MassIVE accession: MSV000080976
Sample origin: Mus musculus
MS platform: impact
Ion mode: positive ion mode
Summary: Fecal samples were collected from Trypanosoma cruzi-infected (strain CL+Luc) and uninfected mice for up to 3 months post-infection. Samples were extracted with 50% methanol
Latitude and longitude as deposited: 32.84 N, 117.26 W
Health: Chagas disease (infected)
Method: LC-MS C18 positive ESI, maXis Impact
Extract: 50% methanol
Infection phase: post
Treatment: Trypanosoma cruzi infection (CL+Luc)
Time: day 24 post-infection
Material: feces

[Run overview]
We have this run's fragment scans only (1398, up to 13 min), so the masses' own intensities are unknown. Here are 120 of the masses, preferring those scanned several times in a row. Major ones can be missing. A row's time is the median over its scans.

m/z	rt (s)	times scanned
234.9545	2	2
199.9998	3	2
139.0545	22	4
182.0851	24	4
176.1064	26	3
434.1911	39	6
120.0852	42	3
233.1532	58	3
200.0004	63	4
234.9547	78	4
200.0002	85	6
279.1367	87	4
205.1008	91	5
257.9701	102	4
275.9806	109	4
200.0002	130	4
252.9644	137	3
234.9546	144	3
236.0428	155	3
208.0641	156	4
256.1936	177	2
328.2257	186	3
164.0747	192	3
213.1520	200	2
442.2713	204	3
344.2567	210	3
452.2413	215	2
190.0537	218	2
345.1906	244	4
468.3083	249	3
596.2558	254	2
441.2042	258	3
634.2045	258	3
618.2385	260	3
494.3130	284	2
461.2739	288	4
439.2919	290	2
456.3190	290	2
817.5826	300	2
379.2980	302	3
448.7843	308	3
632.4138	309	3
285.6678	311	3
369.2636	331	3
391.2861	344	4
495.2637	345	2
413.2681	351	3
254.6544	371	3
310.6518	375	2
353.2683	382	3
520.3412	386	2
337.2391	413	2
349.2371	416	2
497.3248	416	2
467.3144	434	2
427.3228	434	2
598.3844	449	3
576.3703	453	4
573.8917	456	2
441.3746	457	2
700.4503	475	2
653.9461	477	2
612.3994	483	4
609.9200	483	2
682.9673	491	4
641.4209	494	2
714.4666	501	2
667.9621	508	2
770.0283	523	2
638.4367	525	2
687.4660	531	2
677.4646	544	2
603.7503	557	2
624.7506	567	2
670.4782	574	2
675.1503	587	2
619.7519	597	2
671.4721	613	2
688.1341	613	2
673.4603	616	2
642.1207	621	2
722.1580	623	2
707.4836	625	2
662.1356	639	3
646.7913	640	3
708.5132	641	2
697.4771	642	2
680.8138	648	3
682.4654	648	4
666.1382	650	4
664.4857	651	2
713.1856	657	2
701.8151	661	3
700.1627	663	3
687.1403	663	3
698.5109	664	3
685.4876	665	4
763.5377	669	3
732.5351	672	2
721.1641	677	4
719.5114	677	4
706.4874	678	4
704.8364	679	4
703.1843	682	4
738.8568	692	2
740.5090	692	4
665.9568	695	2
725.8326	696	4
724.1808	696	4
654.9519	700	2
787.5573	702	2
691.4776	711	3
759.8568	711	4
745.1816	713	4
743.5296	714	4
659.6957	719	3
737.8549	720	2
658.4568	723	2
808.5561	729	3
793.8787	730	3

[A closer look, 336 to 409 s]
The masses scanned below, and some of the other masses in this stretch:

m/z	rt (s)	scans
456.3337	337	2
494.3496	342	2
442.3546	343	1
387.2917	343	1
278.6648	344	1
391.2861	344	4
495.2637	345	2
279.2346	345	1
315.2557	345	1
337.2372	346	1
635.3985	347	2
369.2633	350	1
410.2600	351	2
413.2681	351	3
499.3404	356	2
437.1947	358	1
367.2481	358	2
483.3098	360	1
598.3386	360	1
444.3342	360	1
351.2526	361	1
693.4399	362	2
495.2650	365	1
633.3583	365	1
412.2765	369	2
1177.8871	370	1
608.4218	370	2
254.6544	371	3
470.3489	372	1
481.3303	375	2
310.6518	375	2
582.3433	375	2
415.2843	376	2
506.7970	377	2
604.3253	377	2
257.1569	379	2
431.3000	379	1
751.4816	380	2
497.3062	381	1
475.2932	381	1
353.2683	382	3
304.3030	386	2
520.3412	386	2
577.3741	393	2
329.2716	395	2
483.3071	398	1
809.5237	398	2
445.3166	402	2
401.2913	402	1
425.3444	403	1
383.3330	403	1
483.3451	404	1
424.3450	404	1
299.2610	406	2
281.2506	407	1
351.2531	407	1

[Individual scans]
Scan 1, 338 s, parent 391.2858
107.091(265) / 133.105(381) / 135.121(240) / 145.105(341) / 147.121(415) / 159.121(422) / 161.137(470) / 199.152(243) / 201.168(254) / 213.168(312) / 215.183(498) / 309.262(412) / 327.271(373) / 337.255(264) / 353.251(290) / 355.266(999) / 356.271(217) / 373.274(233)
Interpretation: The ion is C24H39O4+. A better scan would help confirm this. Much of the strong signal is not assigned to this ion.

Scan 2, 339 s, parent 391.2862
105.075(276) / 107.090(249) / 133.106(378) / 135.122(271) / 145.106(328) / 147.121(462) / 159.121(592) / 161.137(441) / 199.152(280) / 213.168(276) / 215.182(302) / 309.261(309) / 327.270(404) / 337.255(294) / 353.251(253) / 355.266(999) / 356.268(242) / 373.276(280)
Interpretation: The ion is C24H39O4+. A better scan would help confirm this. Much of the strong signal is not assigned to this ion.

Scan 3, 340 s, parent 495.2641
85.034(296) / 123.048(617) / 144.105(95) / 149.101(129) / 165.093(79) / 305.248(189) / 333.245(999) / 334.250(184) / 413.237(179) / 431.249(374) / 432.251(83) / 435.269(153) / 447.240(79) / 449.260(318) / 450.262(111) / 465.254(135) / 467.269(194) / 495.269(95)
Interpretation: Precursor loses CO to 467.269, CH2O to 465.254, CH2O2 to 449.260, CH2O2 + H2O to 431.249.

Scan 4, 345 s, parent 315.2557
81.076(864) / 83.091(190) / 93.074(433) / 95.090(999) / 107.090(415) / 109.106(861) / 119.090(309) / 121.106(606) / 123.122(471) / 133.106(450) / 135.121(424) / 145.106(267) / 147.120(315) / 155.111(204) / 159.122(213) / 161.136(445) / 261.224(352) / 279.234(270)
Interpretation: C18H35O4+; most likely C18H34O4 as [M+H]+. No structure assigned. Much of the strong signal is not assigned to this ion.

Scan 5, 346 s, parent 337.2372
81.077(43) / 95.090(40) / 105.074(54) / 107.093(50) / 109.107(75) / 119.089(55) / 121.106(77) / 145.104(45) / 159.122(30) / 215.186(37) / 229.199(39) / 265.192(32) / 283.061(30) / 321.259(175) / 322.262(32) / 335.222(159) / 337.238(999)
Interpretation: Appears at about the same time as scan 4, and the two masses fit one molecule, C18H34O4, as [M+H]+ there and [M+Na]+ here. Without that clue: Ion formula probably C20H33O4+. A better scan would help confirm this.

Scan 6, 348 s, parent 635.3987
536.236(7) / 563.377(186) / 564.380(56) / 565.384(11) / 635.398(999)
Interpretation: C30H60NaO12+; most likely C30H60O12 as [M+Na]+. No structure assigned. Another ion of the same compound would help confirm this. Estimated probability 0.76.

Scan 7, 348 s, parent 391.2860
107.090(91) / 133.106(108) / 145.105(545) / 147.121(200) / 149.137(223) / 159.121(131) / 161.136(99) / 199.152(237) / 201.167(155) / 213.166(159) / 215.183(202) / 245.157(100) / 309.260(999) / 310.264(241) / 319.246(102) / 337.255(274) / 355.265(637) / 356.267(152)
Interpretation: C24H39O4+; most likely C24H38O4 as [M+H]+. No structure assigned. Estimated probability 0.87. Class: Steroids and steroid derivatives. A better scan would help confirm this.
Annotated peaks:
- 213.166 C16H21+
- 215.183 C16H23+
- 245.157 C16H21O2+
- 309.260 C23H33+
- 319.246 C24H31+
- 337.255 C24H33O+
- 355.265 C24H35O2+

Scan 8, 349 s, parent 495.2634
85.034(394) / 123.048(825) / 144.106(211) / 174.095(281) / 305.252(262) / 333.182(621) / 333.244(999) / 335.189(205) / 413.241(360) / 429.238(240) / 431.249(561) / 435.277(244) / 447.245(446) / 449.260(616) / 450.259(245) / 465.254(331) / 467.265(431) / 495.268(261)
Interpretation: Precursor loses CH2O to 465.254, CH2O2 to 449.260, CH2O2 + H2O to 431.249.

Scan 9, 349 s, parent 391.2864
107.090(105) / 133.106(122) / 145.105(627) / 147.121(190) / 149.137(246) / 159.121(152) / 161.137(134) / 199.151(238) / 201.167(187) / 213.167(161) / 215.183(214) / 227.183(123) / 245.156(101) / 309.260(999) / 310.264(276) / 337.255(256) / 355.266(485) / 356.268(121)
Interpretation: The ion is C24H39O4+. A better scan would help confirm this.

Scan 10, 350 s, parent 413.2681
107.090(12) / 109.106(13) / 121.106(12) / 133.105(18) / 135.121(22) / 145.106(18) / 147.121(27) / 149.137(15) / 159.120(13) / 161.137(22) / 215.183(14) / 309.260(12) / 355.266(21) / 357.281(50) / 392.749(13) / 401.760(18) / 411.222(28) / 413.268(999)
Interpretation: C24H38NaO4+; most likely C24H38O4 as [M+Na]+. No structure assigned.

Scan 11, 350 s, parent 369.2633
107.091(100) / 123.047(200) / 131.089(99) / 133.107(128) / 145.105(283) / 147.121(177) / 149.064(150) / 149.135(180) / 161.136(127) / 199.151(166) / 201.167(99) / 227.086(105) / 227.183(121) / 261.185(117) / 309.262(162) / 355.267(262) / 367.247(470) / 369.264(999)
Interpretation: Ion formula probably C21H37O5+. A better scan would help confirm this.

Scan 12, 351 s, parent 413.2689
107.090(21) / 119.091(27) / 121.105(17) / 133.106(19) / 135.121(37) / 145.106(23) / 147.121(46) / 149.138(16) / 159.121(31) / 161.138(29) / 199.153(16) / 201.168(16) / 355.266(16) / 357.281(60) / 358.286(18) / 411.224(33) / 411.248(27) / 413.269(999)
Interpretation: C24H38NaO4+; most likely C24H38O4 as [M+Na]+. No structure assigned.

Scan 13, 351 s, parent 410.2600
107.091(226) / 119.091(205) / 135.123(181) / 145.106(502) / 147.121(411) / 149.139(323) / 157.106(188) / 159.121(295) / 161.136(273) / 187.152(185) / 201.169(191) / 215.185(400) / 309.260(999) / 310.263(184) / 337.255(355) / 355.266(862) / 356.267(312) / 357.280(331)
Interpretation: Unknown.

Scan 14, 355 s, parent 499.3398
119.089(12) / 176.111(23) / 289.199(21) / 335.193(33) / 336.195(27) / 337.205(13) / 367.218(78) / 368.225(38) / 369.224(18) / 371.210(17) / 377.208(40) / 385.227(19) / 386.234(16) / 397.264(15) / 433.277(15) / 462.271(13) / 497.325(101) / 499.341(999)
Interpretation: Ion formula probably C29H48NaO5+. A better scan would help confirm this.

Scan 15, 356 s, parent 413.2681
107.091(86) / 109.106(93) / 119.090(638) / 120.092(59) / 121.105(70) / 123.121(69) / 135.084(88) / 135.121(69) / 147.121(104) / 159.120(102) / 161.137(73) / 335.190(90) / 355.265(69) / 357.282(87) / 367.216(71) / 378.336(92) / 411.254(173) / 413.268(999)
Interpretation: C24H38NaO4+; most likely C24H38O4 as [M+Na]+. No structure assigned.

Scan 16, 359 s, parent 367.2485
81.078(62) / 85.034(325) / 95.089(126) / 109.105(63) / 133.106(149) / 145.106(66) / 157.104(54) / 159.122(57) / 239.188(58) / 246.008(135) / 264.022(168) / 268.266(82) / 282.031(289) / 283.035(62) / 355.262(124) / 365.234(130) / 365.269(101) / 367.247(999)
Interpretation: Ion formula probably C21H35O5+. A better scan would help confirm this.

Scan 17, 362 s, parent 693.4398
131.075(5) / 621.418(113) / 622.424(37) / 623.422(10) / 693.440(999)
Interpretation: Ion formula probably C33H66NaO13+. Another ion of the same compound would help confirm this. Estimated probability 0.72.
Annotated peaks:
- 621.418 C30H62NaO11+
- 693.440 C33H66NaO13+ precursor

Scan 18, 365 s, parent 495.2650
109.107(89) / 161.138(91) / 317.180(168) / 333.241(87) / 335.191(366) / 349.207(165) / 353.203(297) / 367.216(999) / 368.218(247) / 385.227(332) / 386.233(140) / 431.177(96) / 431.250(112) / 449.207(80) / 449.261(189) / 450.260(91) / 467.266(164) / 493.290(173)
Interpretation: Precursor loses CH2O2 to 449.261, CH2O2 + H2O to 431.250, C6H10O4 to 349.207. Candidate ion formulas, none certain: C24H39N4O5S+ 0.13.

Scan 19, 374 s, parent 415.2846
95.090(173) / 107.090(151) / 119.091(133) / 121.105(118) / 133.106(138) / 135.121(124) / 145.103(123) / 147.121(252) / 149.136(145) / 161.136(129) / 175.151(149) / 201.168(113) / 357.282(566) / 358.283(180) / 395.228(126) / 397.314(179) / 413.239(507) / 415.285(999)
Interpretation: The ion is C24H40NaO4+. A better scan would help confirm this. Much of the strong signal is not assigned to this ion.

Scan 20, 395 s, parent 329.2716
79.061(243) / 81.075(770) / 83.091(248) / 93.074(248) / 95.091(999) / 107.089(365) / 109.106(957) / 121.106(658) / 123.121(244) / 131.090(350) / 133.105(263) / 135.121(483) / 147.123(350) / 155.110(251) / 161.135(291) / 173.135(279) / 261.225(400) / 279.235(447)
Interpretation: The ion is C19H37O4+. Much of the strong signal is not assigned to this ion.

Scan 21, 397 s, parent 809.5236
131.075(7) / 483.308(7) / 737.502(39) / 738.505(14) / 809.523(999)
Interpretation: Ion formula probably C39H78NaO15+. Another ion of the same compound would help confirm this. Estimated probability 0.73.

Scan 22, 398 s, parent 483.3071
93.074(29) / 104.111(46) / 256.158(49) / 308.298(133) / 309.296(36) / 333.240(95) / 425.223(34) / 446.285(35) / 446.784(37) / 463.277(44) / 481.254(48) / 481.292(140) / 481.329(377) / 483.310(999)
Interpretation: Ion formula probably C28H44NaO5+. Another ion of the same compound would help confirm this.

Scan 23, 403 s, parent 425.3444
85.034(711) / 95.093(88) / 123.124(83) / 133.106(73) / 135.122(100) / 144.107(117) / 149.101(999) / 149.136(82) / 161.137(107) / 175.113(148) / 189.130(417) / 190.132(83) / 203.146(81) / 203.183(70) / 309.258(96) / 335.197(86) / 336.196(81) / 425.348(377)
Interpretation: Ion formula probably C29H45O2+. Much of the strong signal is not assigned to this ion.

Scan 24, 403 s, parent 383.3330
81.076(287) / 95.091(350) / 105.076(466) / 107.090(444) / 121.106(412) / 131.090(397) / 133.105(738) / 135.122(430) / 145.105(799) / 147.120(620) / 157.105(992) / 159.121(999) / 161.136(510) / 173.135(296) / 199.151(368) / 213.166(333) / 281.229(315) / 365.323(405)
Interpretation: The ion is C27H43O+. Much of the strong signal is not assigned to this ion.

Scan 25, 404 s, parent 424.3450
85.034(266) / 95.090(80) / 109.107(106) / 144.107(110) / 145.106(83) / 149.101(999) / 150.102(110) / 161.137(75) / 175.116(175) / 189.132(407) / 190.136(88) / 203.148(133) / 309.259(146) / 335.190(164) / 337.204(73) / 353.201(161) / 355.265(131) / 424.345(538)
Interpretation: Ion formula probably C25H46NO4+. A better scan would help confirm this. Much of the strong signal is not assigned to this ion.

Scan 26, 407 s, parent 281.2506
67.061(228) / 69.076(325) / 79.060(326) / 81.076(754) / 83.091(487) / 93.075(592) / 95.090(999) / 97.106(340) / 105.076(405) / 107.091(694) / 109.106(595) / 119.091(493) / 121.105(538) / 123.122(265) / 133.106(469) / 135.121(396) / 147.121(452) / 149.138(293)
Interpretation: Ion formula probably C18H33O2+. A better scan would help confirm this. Much of the strong signal is not assigned to this ion.

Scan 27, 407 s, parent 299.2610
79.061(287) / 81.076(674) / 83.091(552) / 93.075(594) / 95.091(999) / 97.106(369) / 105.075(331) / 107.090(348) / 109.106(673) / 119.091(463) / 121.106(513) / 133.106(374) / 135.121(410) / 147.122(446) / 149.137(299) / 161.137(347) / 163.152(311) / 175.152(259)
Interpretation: The ion is C18H35O3+. A better scan would help confirm this. Much of the strong signal is not assigned to this ion.

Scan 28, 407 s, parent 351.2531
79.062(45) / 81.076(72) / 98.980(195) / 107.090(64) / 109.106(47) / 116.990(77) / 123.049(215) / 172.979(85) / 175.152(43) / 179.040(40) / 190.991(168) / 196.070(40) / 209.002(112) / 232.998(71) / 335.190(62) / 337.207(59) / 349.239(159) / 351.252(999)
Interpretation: Ion formula probably C19H36NaO4+. Another ion of the same compound would help confirm this.

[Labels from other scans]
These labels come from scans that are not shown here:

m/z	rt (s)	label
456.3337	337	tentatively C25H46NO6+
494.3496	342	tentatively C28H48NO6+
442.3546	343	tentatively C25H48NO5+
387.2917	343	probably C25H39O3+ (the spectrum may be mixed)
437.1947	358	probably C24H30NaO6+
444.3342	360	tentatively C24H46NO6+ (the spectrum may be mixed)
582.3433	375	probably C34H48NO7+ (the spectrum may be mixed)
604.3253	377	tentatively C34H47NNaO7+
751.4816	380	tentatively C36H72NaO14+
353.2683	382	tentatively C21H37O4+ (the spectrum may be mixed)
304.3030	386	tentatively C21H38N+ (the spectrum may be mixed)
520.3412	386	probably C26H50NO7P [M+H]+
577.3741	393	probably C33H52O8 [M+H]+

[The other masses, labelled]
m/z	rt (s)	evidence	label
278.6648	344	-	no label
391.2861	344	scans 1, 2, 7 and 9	probably C24H38O4 [M+H]+
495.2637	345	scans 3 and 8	no label
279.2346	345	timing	probably [M+H-2H2O]+ of the molecule that gives 315.2557 (C18H34O4)
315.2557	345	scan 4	probably C18H34O4 [M+H]+ (the spectrum may be mixed)
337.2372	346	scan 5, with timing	tentatively C20H33O4+, though it may just be [M+Na]+ of the molecule that gives 315.2557 (C18H34O4)
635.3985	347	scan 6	probably C30H60O12 [M+Na]+
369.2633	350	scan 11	tentatively C21H37O5+
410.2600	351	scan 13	no label
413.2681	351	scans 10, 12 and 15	probably C24H38O4 [M+Na]+
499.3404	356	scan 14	tentatively C29H48NaO5+
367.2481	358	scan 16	tentatively C21H35O5+
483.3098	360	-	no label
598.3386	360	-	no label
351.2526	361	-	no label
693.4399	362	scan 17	tentatively C33H66NaO13+
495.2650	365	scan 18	no label
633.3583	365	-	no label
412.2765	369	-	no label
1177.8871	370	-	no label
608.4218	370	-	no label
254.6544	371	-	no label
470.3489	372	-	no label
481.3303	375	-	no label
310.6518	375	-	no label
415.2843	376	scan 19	probably C24H40NaO4+ (the spectrum may be mixed)
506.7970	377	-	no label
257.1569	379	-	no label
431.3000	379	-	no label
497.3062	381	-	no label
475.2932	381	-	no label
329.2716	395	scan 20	probably C19H37O4+ (the spectrum may be mixed)
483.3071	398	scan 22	tentatively C28H44NaO5+
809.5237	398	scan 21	tentatively C39H78NaO15+
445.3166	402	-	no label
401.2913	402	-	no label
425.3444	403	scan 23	tentatively C29H45O2+ (the spectrum may be mixed)
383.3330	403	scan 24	probably C27H43O+ (the spectrum may be mixed)
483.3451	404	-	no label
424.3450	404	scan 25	tentatively C25H46NO4+ (the spectrum may be mixed)
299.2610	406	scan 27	probably C18H35O3+ (the spectrum may be mixed)
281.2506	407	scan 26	tentatively C18H33O2+ (the spectrum may be mixed)
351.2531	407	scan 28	tentatively C19H36NaO4+

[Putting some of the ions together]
- At 345 s, 2 masses probably come from one molecule, C18H34O4: 315.2557 [M+H]+ and 279.2346 [M+H-2H2O]+.